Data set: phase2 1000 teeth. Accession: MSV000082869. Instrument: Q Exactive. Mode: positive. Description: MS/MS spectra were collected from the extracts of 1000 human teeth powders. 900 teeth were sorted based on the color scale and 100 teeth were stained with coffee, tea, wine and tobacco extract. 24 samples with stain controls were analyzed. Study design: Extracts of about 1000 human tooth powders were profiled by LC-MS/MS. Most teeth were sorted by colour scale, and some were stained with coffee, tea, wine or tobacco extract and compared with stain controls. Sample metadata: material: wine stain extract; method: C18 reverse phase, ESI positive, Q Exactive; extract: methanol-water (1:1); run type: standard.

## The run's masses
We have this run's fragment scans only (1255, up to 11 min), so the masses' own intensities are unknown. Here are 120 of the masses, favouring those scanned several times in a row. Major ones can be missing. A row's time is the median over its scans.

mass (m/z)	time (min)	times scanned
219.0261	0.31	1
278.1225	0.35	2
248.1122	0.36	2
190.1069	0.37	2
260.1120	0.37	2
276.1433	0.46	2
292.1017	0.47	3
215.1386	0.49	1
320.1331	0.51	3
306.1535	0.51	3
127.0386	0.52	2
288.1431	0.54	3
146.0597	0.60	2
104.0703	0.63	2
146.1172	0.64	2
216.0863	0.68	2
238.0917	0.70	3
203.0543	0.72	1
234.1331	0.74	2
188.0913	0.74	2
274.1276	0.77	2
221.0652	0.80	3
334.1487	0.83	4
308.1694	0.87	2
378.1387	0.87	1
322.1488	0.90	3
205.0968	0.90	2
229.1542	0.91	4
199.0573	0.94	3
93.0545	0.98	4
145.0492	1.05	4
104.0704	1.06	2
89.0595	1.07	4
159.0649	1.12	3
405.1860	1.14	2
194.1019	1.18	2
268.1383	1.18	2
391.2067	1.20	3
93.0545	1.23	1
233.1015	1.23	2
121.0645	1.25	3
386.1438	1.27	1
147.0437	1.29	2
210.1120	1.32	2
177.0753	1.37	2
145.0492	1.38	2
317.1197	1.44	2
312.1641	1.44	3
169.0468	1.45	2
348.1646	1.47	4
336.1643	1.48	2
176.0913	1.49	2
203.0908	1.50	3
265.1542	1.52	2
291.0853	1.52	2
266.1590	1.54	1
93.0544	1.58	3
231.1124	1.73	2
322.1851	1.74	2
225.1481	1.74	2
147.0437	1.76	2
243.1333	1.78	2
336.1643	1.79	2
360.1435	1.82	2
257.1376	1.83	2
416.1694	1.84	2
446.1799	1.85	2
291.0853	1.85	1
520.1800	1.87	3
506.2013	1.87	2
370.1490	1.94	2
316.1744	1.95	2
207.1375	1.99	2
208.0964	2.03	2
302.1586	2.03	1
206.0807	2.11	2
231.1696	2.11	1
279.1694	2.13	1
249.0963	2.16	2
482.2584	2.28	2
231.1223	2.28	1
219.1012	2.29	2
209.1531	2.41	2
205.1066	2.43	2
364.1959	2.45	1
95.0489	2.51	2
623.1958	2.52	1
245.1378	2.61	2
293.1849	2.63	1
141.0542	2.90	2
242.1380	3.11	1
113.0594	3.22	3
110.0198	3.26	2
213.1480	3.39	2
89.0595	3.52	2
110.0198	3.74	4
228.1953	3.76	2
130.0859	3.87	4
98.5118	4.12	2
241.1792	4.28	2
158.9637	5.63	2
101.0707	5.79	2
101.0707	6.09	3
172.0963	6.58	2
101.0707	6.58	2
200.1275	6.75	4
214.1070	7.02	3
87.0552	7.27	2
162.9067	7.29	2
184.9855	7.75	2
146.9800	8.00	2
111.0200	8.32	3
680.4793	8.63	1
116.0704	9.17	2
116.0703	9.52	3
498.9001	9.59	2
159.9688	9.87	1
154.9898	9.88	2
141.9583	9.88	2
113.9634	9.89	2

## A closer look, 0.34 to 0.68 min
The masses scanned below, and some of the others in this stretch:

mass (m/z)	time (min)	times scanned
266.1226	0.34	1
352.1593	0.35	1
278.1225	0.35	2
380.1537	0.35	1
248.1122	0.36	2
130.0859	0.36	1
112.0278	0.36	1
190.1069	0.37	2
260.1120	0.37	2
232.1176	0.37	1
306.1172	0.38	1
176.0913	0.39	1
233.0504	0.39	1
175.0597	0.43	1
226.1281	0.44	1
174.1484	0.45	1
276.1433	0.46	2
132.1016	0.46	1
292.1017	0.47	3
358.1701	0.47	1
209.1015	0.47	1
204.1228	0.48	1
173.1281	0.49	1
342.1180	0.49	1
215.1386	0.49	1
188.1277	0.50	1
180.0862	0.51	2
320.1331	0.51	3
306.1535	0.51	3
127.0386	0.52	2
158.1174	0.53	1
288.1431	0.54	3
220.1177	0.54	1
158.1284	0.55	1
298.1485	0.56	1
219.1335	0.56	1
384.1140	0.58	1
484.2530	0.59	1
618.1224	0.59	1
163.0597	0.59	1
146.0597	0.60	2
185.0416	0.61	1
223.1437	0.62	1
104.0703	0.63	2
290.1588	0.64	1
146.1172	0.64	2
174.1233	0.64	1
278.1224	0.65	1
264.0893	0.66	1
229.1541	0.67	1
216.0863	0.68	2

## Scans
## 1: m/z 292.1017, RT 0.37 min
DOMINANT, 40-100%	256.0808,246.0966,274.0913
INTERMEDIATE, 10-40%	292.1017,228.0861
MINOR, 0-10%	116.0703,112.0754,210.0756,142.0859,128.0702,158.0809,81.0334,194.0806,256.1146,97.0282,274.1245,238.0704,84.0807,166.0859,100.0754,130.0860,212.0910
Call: Composition C11H18NO8+; not identified further.
Peaks:
292.1017 C11H18NO8+ precursor
274.0913 C11H16NO7+ (H2O lost)
256.0808 C11H14NO6+ (2 H2O lost)
246.0966 C10H16NO6+ (CH2O2 lost)
228.0861 C10H14NO5+ (CH2O2 + H2O lost)
210.0756 C10H12NO4+
194.0806 C10H12NO3+
158.0809 C7H12NO3+ (C4H6O5 lost)
142.0859 C7H12NO2+ (C4H6O6 lost)
128.0702 C6H10NO2+ (C5H8O6 lost)
116.0703 C5H10NO2+ (C6H8O6 lost)
112.0754 C6H10NO+ (C5H8O7 lost)
81.0334 C5H5O+

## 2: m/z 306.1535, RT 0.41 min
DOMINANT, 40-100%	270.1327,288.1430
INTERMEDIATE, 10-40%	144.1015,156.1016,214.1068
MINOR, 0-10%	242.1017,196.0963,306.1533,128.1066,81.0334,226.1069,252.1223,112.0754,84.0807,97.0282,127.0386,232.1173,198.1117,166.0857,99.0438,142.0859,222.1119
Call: C13H24NO7+; most likely C13H23NO7 as [M+H]+. No structure assigned.
Structure candidates for C13H23NO7 [M+H]+, most likely first:
CCOC(=O)C1CCCN1CC(=O)C(O)C(O)C(O)CO (in silico): 15%
CCOC(=O)C1CCCN1CC1(O)OC(CO)C(O)C1O (in silico): 3%
CCOC(=O)C1CCCN1CC1(O)OCC(O)C(O)C1O (in silico): 3%
not listed: 79%
Peaks:
306.1533 C13H24NO7+ precursor
288.1430 C13H22NO6+ (H2O lost)
270.1327 C13H20NO5+ (2 H2O lost)
242.1017 C11H16NO5+
214.1068 C10H16NO4+ (C3H8O3 lost)
196.0963 C10H14NO3+
156.1016 C8H14NO2+ (C5H10O5 lost)
144.1015 C7H14NO2+ (C6H10O5 lost)
128.1066 C7H14NO+ (C6H10O6 lost)

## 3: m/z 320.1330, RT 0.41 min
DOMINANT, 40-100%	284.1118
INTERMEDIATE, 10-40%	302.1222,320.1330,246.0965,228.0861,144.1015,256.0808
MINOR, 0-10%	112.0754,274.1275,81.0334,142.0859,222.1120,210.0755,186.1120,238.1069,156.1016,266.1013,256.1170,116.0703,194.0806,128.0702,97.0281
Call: Composition C13H22NO8+; not identified further.
Peaks:
320.1330 C13H22NO8+ precursor
302.1222 C13H20NO7+ (H2O lost)
284.1118 C13H18NO6+ (2 H2O lost)
274.1275 C12H20NO6+ (CH2O2 lost)
256.0808 C11H14NO6+
246.0965 C10H16NO6+ (C3H6O2 lost)
238.1069 C12H16NO4+
228.0861 C10H14NO5+ (C3H8O3 lost)
222.1120 C12H16NO3+
210.0755 C10H12NO4+
186.1120 C9H16NO3+ (C4H6O5 lost)
144.1015 C7H14NO2+ (C6H8O6 lost)
142.0859 C7H12NO2+ (C6H10O6 lost)
112.0754 C6H10NO+
81.0334 C5H5O+

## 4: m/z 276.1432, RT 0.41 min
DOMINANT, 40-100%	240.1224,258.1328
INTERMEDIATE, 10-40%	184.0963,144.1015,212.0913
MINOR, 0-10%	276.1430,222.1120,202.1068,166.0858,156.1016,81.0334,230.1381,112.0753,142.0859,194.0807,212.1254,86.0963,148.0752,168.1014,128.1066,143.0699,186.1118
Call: Composition C12H22NO6+; not identified further.
Peaks:
276.1430 C12H22NO6+ precursor
258.1328 C12H20NO5+ (H2O lost)
240.1224 C12H18NO4+ (2 H2O lost)
222.1120 C12H16NO3+ (3 H2O lost)
212.0913 C10H14NO4+
202.1068 C9H16NO4+ (C3H6O2 lost)
184.0963 C9H14NO3+ (C3H8O3 lost)
166.0858 C9H12NO2+
156.1016 C8H14NO2+ (C4H8O4 lost)
144.1015 C7H14NO2+ (C5H8O4 lost)

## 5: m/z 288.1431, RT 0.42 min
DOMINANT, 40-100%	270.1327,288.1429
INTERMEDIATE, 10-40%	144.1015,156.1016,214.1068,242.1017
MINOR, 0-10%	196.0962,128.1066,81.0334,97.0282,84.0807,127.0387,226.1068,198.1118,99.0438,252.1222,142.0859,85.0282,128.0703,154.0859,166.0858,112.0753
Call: Elutes with scan 2, and together they fit one molecule, C13H23NO7, as [M+H]+ there and [M+H-H2O]+ here. That would make the ion C13H22NO6+.
Peaks:
288.1429 C13H22NO6+ precursor
270.1327 C13H20NO5+ (H2O lost)
242.1017 C11H16NO5+ (C2H6O lost)
214.1068 C10H16NO4+ (C3H6O2 lost)
196.0962 C10H14NO3+ (C3H8O3 lost)
156.1016 C8H14NO2+ (C5H8O4 lost)
144.1015 C7H14NO2+ (C6H8O4 lost)
128.1066 C7H14NO+ (C6H8O5 lost)
97.0282 C5H5O2+ (C8H17NO4 lost)
84.0807 C5H10N+
81.0334 C5H5O+

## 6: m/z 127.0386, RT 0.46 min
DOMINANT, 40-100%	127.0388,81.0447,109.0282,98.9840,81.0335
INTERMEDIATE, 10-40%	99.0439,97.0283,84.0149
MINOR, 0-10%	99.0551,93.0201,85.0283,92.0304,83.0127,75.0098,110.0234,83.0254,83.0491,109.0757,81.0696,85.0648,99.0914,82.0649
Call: Composition C6H7O3+; not identified further.
Peaks:
127.0388 C6H7O3+ precursor
109.0282 C6H5O2+ (H2O lost)
99.0439 C5H7O2+ (CO lost)
97.0283 C5H5O2+ (CH2O lost)
85.0283 C4H5O2+ (C2H2O lost)
83.0491 C5H7O+ (CO2 lost)
83.0127 C4H3O2+ (C2H4O lost)
81.0335 C5H5O+ (CH2O2 lost)

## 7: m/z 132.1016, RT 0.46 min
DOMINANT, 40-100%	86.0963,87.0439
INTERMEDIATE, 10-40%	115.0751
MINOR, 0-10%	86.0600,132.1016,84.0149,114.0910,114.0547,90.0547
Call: Composition C6H14NO2+; not identified further.
Peaks:
132.1016 C6H14NO2+ precursor
115.0751 C6H11O2+ (NH3 lost)
87.0439 C4H7O2+ (C2H7N lost)
86.0963 C5H12N+ (CH2O2 lost)
86.0600 C4H8NO+ (C2H6O lost)

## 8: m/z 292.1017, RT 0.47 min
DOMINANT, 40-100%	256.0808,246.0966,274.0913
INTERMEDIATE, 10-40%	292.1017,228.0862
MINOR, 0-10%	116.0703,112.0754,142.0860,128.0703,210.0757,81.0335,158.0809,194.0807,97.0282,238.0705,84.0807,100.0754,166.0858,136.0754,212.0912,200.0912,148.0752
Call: Composition C11H18NO8+; not identified further. Likely class: Carboxylic acids and derivatives.
Peaks:
292.1017 C11H18NO8+ precursor
274.0913 C11H16NO7+ (H2O lost)
256.0808 C11H14NO6+ (2 H2O lost)
246.0966 C10H16NO6+ (CH2O2 lost)
228.0862 C10H14NO5+ (CH2O2 + H2O lost)
210.0757 C10H12NO4+
194.0807 C10H12NO3+
158.0809 C7H12NO3+ (C4H6O5 lost)
142.0860 C7H12NO2+ (C4H6O6 lost)
128.0703 C6H10NO2+ (C5H8O6 lost)
116.0703 C5H10NO2+ (C6H8O6 lost)
112.0754 C6H10NO+ (C5H8O7 lost)
81.0335 C5H5O+

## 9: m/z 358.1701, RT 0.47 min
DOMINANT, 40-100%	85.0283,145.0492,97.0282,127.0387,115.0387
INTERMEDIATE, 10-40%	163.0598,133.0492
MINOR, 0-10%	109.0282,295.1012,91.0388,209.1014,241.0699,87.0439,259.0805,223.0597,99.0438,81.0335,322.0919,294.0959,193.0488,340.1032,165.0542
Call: Tentatively Gaultherioside, CCOC1OC(COC2OCC(O)C(O)C2O)C(O)C(O)C1O or a related isomer (C13H24O10, [M+NH4]+).
Peaks:
295.1012 C11H19O9+
259.0805 C11H15O7+
241.0699 C11H13O6+
209.1014 C8H17O6+ (C5H11NO4 lost)
163.0598 C6H11O5+ (C7H17NO5 lost)
145.0492 C6H9O4+
133.0492 C5H9O4+
127.0387 C6H7O3+
115.0387 C5H7O3+
109.0282 C6H5O2+
99.0438 C5H7O2+
97.0282 C5H5O2+
91.0388 C3H7O3+
87.0439 C4H7O2+
85.0283 C4H5O2+
81.0335 C5H5O+

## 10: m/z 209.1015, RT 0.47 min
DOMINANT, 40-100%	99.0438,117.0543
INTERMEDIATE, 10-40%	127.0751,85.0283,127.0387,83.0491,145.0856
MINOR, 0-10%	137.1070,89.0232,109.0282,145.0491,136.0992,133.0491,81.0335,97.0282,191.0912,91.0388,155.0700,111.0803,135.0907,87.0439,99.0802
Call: C8H17O6+; most likely C8H16O6 as [M+H]+. No structure assigned.
Structure candidates for C8H16O6 [M+H]+, most likely first:
CCOC(=O)C(O)C(O)C(O)C(C)O (in silico): 14%
not listed: 86%
Peaks:
145.0856 C7H13O3+ (CH2O2 + H2O lost)
145.0491 C6H9O4+
133.0491 C5H9O4+ (C3H8O2 lost)
127.0751 C7H11O2+
127.0387 C6H7O3+
117.0543 C5H9O3+ (C3H8O3 lost)
109.0282 C6H5O2+
99.0438 C5H7O2+
97.0282 C5H5O2+
89.0232 C3H5O3+ (C5H12O3 lost)
85.0283 C4H5O2+
83.0491 C5H7O+
81.0335 C5H5O+

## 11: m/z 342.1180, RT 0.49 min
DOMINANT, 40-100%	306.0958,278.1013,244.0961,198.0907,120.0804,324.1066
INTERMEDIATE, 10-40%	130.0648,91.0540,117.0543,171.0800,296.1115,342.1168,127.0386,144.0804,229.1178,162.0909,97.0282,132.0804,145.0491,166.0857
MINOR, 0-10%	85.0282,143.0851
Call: C15H20NO8+; most likely C15H19NO8 as [M+H]+. No structure assigned.
Structure candidates for C15H19NO8 [M+H]+, most likely first:
O=C(O)C(Cc1ccccc1)NCC(=O)C(O)C(O)C(O)C(=O)O: 13%
O=C(O)C(Cc1ccccc1)NC(=O)C1OC(O)C(O)C(O)C1O (in silico): 11%
not listed: 76%
Peaks:
342.1168 C15H20NO8+ precursor
324.1066 C15H18NO7+ (H2O lost)
306.0958 C15H16NO6+ (2 H2O lost)
296.1115 C14H18NO6+ (CH2O2 lost)
278.1013 C14H16NO5+ (CH2O2 + H2O lost)
244.0961 C14H14NO3+
198.0907 C13H12NO+
171.0800 C12H11O+ (C3H9NO7 lost)
166.0857 C9H12NO2+ (C6H8O6 lost)
162.0909 C10H12NO+ (C5H8O7 lost)
145.0491 C6H9O4+ (C9H11NO4 lost)
144.0804 C10H10N+ (C5H10O8 lost)
143.0851 C11H11+ (C4H9NO8 lost)
132.0804 C9H10N+
130.0648 C9H8N+
127.0386 C6H7O3+
120.0804 C8H10N+
117.0543 C5H9O3+
97.0282 C5H5O2+
91.0540 C7H7+
85.0282 C4H5O2+

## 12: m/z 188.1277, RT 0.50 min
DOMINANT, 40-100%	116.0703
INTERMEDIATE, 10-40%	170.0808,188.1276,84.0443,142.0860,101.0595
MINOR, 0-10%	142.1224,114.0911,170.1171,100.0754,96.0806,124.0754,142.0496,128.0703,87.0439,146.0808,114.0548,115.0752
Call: C9H18NO3+; most likely C9H17NO3 as [M+H]+. No structure assigned. Likely class: Carboxylic acids and derivatives.
Peaks:
188.1276 C9H18NO3+ precursor
170.1171 C9H16NO2+ (H2O lost)
142.1224 C8H16NO+ (CH2O2 lost)
142.0860 C7H12NO2+ (C2H6O lost)
116.0703 C5H10NO2+ (C4H8O lost)
114.0911 C6H12NO+ (C3H6O2 lost)
101.0595 C5H9O2+ (C4H9NO lost)
100.0754 C5H10NO+ (C4H8O2 lost)
84.0443 C4H6NO+ (C5H12O2 lost)

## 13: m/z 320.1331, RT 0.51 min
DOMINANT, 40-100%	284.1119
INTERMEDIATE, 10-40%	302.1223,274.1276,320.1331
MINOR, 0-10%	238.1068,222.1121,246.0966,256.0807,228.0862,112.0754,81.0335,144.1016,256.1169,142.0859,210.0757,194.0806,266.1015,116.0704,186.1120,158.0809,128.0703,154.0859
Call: Composition C13H22NO8+; not identified further. Likely class: Carboxylic acids and derivatives.
Peaks:
320.1331 C13H22NO8+ precursor
302.1223 C13H20NO7+ (H2O lost)
284.1119 C13H18NO6+ (2 H2O lost)
274.1276 C12H20NO6+ (CH2O2 lost)
256.1169 C12H18NO5+ (CH2O2 + H2O lost)
256.0807 C11H14NO6+
246.0966 C10H16NO6+ (C3H6O2 lost)
238.1068 C12H16NO4+
228.0862 C10H14NO5+ (C3H8O3 lost)
222.1121 C12H16NO3+
144.1016 C7H14NO2+ (C6H8O6 lost)
112.0754 C6H10NO+
81.0335 C5H5O+

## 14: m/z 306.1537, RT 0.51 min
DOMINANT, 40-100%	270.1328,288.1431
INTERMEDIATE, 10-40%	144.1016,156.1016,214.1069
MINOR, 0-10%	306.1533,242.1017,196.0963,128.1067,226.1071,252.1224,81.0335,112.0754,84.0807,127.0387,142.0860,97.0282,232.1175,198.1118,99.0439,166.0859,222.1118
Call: C13H24NO7+; most likely C13H23NO7 as [M+H]+. No structure assigned.
Structure candidates for C13H23NO7 [M+H]+, most likely first:
CCOC(=O)C1CCCN1CC(=O)C(O)C(O)C(O)CO (in silico): 15%
CCOC(=O)C1CCCN1CC1(O)OC(CO)C(O)C1O (in silico): 3%
CCOC(=O)C1CCCN1CC1(O)OCC(O)C(O)C1O (in silico): 3%
not listed: 79%
Peaks:
306.1533 C13H24NO7+ precursor
288.1431 C13H22NO6+ (H2O lost)
270.1328 C13H20NO5+ (2 H2O lost)
242.1017 C11H16NO5+
214.1069 C10H16NO4+ (C3H8O3 lost)
196.0963 C10H14NO3+
156.1016 C8H14NO2+ (C5H10O5 lost)
144.1016 C7H14NO2+ (C6H10O5 lost)
128.1067 C7H14NO+ (C6H10O6 lost)

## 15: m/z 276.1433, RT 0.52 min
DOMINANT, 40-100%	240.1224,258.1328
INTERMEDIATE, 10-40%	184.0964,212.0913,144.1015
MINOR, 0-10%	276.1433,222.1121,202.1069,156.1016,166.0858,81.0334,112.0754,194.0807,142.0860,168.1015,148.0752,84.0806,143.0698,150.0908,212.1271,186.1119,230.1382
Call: Composition C12H22NO6+; not identified further.
Peaks:
276.1433 C12H22NO6+ precursor
258.1328 C12H20NO5+ (H2O lost)
240.1224 C12H18NO4+ (2 H2O lost)
222.1121 C12H16NO3+ (3 H2O lost)
212.0913 C10H14NO4+
202.1069 C9H16NO4+ (C3H6O2 lost)
184.0964 C9H14NO3+ (C3H8O3 lost)
166.0858 C9H12NO2+
156.1016 C8H14NO2+ (C4H8O4 lost)
144.1015 C7H14NO2+ (C5H8O4 lost)

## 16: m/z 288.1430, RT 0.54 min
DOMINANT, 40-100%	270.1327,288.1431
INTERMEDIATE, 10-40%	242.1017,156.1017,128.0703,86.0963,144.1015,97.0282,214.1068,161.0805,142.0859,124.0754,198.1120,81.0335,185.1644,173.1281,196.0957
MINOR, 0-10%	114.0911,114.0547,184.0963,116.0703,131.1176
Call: Comes out with scan 2, and together they fit one molecule, C13H23NO7, as [M+H]+ there and [M+H-H2O]+ here. So this ion is probably C13H22NO6+.
Peaks:
288.1431 C13H22NO6+ precursor
270.1327 C13H20NO5+ (H2O lost)
242.1017 C11H16NO5+ (C2H6O lost)
214.1068 C10H16NO4+ (C3H6O2 lost)
198.1120 C10H16NO3+ (C3H6O3 lost)
196.0957 C10H14NO3+ (C3H8O3 lost)
184.0963 C9H14NO3+ (C4H8O3 lost)
161.0805 C7H13O4+ (C6H9NO2 lost)
156.1017 C8H14NO2+ (C5H8O4 lost)
144.1015 C7H14NO2+ (C6H8O4 lost)
142.0859 C7H12NO2+ (C6H10O4 lost)
128.0703 C6H10NO2+ (C7H12O4 lost)
124.0754 C7H10NO+ (C6H12O5 lost)
116.0703 C5H10NO2+ (C8H12O4 lost)
114.0911 C6H12NO+ (C7H10O5 lost)
114.0547 C5H8NO2+ (C8H14O4 lost)
97.0282 C5H5O2+ (C8H17NO4 lost)
86.0963 C5H12N+
81.0335 C5H5O+

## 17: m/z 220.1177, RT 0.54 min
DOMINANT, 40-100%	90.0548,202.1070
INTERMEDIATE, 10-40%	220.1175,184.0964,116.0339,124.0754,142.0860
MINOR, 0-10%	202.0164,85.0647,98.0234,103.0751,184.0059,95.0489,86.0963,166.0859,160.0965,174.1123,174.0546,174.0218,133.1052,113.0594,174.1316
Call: pantothenic acid, C9H17NO5, [M+H]+, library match (level 2). SMILES CC(C)(CO)C(O)C(=O)NCCC(=O)O.
Peaks:
220.1175 C9H18NO5+ precursor
202.1070 C9H16NO4+ (H2O lost)
184.0964 C9H14NO3+ (2 H2O lost)
174.1123 C8H16NO3+ (CH2O2 lost)
166.0859 C9H12NO2+ (3 H2O lost)
160.0965 C7H14NO3+ (piece *CNC(=O)C(O)C(C)(C)CO)
142.0860 C7H12NO2+ (C2H6O3 lost)
124.0754 C7H10NO+
116.0339 C4H6NO3+ (piece *C(=O)NCCC(=O)O)
113.0594 C6H9O2+ (C3H9NO3 lost)
103.0751 C5H11O2+ (piece *C(O)C(C)(C)CO)
98.0234 C4H4NO2+
95.0489 C6H7O+
90.0548 C3H8NO2+ (C6H10O3 lost)
86.0963 C5H12N+ (C4H6O5 lost)
85.0647 C5H9O+ (C4H9NO4 lost)

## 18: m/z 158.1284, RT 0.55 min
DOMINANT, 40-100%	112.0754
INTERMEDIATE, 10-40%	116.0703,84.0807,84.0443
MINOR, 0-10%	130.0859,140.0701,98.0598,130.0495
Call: C7H16N3O+; most likely C7H15N3O as [M+H]+. No structure assigned.
Peaks:
112.0754 C6H10NO+ (CH6N2 lost)
84.0807 C5H10N+ (C2H6N2O lost)
84.0443 C4H6NO+ (C3H10N2 lost)

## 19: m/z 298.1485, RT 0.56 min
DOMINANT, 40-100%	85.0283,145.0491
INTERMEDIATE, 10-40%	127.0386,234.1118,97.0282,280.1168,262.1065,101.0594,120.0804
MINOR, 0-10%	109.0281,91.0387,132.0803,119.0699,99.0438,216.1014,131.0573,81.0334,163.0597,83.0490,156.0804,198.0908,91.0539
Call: By mass alone: 132.0803 C9H10N+, 127.0386 C6H7O3+, 120.0804 C8H10N+, 119.0699 C5H11O3+, 109.0281 C6H5O2+, 101.0594 C5H9O2+, 99.0438 C5H7O2+, 97.0282 C5H5O2+, 91.0387 C3H7O3+, 85.0283 C4H5O2+. No confident formula. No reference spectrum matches.

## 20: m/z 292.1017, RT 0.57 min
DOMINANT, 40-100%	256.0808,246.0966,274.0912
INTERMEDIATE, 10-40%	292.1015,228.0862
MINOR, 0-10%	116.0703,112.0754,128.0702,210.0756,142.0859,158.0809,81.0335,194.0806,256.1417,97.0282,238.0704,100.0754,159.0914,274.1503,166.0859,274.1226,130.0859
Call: Composition C11H18NO8+; not identified further.
Peaks:
292.1015 C11H18NO8+ precursor
274.0912 C11H16NO7+ (H2O lost)
256.0808 C11H14NO6+ (2 H2O lost)
246.0966 C10H16NO6+ (CH2O2 lost)
228.0862 C10H14NO5+ (CH2O2 + H2O lost)
210.0756 C10H12NO4+
194.0806 C10H12NO3+
158.0809 C7H12NO3+ (C4H6O5 lost)
142.0859 C7H12NO2+ (C4H6O6 lost)
128.0702 C6H10NO2+ (C5H8O6 lost)
116.0703 C5H10NO2+ (C6H8O6 lost)
112.0754 C6H10NO+ (C5H8O7 lost)
81.0335 C5H5O+

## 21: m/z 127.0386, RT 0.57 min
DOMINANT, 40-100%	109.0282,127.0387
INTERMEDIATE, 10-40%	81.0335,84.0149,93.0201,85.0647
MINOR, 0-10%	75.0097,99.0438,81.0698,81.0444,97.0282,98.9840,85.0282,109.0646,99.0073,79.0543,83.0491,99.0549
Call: Composition C6H7O3+; not identified further.
Peaks:
127.0387 C6H7O3+ precursor
109.0282 C6H5O2+ (H2O lost)
99.0438 C5H7O2+ (CO lost)
97.0282 C5H5O2+ (CH2O lost)
81.0335 C5H5O+ (CH2O2 lost)

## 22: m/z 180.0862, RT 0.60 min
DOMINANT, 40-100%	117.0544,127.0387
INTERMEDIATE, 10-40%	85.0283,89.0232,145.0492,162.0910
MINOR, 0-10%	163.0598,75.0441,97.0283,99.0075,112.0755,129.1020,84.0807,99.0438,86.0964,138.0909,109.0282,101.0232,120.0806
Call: C6H14NO5+; most likely C6H10O5 as [M+NH4]+. No structure assigned.
Structure candidates for C6H10O5 [M+NH4]+, most likely first:
Meglutol, CC(O)(CC(=O)O)CC(=O)O: 41%
ethyl (2S,3R)-2,3-dihydroxy-4-oxobutanoate, CCOC(=O)C(O)C(O)C=O: 5%
not listed: 54%
Peaks:
163.0598 C6H11O5+ (NH3 lost)
145.0492 C6H9O4+ (H2O + NH3 lost)
127.0387 C6H7O3+ (2 H2O + NH3 lost)
117.0544 C5H9O3+ (CH5NO2 lost)
99.0075 C4H3O3+
97.0283 C5H5O2+
89.0232 C3H5O3+ (C3H9NO2 lost)
85.0283 C4H5O2+
75.0441 C3H7O2+ (C3H7NO3 lost)

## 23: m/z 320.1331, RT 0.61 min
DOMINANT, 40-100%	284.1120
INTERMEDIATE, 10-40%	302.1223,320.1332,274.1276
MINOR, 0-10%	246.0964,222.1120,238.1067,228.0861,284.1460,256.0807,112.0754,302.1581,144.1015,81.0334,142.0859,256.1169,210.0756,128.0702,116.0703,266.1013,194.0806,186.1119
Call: Composition C13H22NO8+; not identified further.
Peaks:
320.1332 C13H22NO8+ precursor
302.1223 C13H20NO7+ (H2O lost)
284.1120 C13H18NO6+ (2 H2O lost)
274.1276 C12H20NO6+ (CH2O2 lost)
256.0807 C11H14NO6+
246.0964 C10H16NO6+ (C3H6O2 lost)
238.1067 C12H16NO4+
228.0861 C10H14NO5+ (C3H8O3 lost)
222.1120 C12H16NO3+
144.1015 C7H14NO2+ (C6H8O6 lost)
142.0859 C7H12NO2+ (C6H10O6 lost)
112.0754 C6H10NO+
81.0334 C5H5O+

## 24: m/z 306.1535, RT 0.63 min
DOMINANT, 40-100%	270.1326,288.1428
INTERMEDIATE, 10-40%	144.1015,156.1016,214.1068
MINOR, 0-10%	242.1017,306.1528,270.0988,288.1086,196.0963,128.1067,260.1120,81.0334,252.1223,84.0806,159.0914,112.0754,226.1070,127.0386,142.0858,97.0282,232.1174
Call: C13H24NO7+; most likely C13H23NO7 as [M+H]+. No structure assigned. Likely class: Carboxylic acids and derivatives.
Structure candidates for C13H23NO7 [M+H]+, most likely first:
CCOC(=O)C1CCCN1CC(=O)C(O)C(O)C(O)CO (in silico): 15%
CCOC(=O)C1CCCN1CC1(O)OC(CO)C(O)C1O (in silico): 3%
CCOC(=O)C1CCCN1CC1(O)OCC(O)C(O)C1O (in silico): 3%
not listed: 79%
Peaks:
306.1528 C13H24NO7+ precursor
288.1428 C13H22NO6+ (H2O lost)
270.1326 C13H20NO5+ (2 H2O lost)
242.1017 C11H16NO5+
214.1068 C10H16NO4+ (C3H8O3 lost)
196.0963 C10H14NO3+
156.1016 C8H14NO2+ (C5H10O5 lost)
144.1015 C7H14NO2+ (C6H10O5 lost)

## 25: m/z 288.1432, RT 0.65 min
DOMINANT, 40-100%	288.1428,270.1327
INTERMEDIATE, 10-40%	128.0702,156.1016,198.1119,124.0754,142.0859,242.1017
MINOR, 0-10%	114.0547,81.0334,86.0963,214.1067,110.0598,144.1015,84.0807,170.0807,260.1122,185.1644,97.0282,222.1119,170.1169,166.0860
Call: This mass peaks at the same time as that of scan 2, and the two masses fit one molecule, C13H23NO7, as [M+H]+ there and [M+H-H2O]+ here. So this ion is probably C13H22NO6+.
Peaks:
288.1428 C13H22NO6+ precursor
270.1327 C13H20NO5+ (H2O lost)
260.1122 C11H18NO6+ (C2H4 lost)
242.1017 C11H16NO5+ (C2H6O lost)
222.1119 C12H16NO3+
214.1067 C10H16NO4+ (C3H6O2 lost)
198.1119 C10H16NO3+ (C3H6O3 lost)
170.1169 C9H16NO2+ (C4H6O4 lost)
170.0807 C8H12NO3+ (C5H10O3 lost)
166.0860 C9H12NO2+ (C4H10O4 lost)
156.1016 C8H14NO2+ (C5H8O4 lost)
144.1015 C7H14NO2+ (C6H8O4 lost)
142.0859 C7H12NO2+ (C6H10O4 lost)
128.0702 C6H10NO2+ (C7H12O4 lost)
124.0754 C7H10NO+ (C6H12O5 lost)
114.0547 C5H8NO2+ (C8H14O4 lost)
110.0598 C6H8NO+ (C7H14O5 lost)
97.0282 C5H5O2+ (C8H17NO4 lost)
86.0963 C5H12N+
84.0807 C5H10N+
81.0334 C5H5O+

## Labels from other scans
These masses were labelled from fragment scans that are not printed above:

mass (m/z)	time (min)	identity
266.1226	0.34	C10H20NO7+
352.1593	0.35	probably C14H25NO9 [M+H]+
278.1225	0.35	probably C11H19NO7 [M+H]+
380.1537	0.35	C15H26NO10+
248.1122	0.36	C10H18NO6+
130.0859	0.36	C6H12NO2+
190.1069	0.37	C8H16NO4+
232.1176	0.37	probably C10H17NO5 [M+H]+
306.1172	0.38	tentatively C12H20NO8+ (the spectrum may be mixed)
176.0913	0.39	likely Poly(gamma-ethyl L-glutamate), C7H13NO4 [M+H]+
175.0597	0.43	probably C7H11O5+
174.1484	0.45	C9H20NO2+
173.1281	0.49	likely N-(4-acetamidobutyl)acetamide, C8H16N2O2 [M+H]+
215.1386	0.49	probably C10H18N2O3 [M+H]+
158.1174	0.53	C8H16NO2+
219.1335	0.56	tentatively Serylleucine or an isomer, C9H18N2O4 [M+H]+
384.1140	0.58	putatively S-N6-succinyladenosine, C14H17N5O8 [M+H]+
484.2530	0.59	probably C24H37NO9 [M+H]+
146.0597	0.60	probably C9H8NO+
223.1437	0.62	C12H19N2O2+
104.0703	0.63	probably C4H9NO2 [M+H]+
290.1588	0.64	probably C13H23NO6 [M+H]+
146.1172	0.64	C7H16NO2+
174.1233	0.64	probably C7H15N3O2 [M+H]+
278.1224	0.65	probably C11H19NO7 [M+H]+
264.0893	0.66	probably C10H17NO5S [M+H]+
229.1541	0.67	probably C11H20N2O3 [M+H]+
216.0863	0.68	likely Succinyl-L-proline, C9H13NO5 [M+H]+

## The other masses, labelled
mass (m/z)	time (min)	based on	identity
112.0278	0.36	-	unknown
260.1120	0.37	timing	probably [M+H-H2O]+ of the molecule that gives 278.1225 (C11H19NO7)
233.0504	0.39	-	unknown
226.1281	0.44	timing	probably [M+NH4]+ of the molecule that gives 209.1015 (C8H16O6)
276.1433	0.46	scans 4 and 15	C12H22NO6+
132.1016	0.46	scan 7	C6H14NO2+
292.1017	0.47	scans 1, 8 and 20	C11H18NO8+
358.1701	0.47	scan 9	tentatively Gaultherioside or an isomer, C13H24O10 [M+NH4]+
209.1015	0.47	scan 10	probably C8H16O6 [M+H]+
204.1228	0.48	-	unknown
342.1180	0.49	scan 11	probably C15H19NO8 [M+H]+
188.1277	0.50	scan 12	probably C9H17NO3 [M+H]+
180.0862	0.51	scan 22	probably C6H10O5 [M+NH4]+
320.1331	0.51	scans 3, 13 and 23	C13H22NO8+
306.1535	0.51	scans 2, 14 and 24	probably C13H23NO7 [M+H]+
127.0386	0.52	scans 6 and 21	C6H7O3+
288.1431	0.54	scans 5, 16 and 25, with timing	probably [M+H-H2O]+ of the molecule that gives 306.1535 (C13H23NO7)
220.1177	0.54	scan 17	putatively pantothenic acid, C9H17NO5 [M+H]+
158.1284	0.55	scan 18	probably C7H15N3O [M+H]+
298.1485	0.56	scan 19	unknown
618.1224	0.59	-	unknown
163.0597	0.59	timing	probably [M+H]+ of the molecule that gives 180.0862 (C6H10O5)
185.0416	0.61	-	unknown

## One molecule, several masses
- At 0.35 min, 2 masses probably come from one molecule, C11H19NO7: 278.1225 [M+H]+ and 260.1120 [M+H-H2O]+.
- At 0.47 min, 2 masses probably come from one molecule, C8H16O6: 209.1015 [M+H]+ and 226.1281 [M+NH4]+.
- At 0.51 min, 2 masses probably come from one molecule, C6H10O5: 180.0862 [M+NH4]+ and 163.0597 [M+H]+.
- At 0.51 min, 2 masses probably come from one molecule, C13H23NO7: 306.1535 [M+H]+ and 288.1431 [M+H-H2O]+.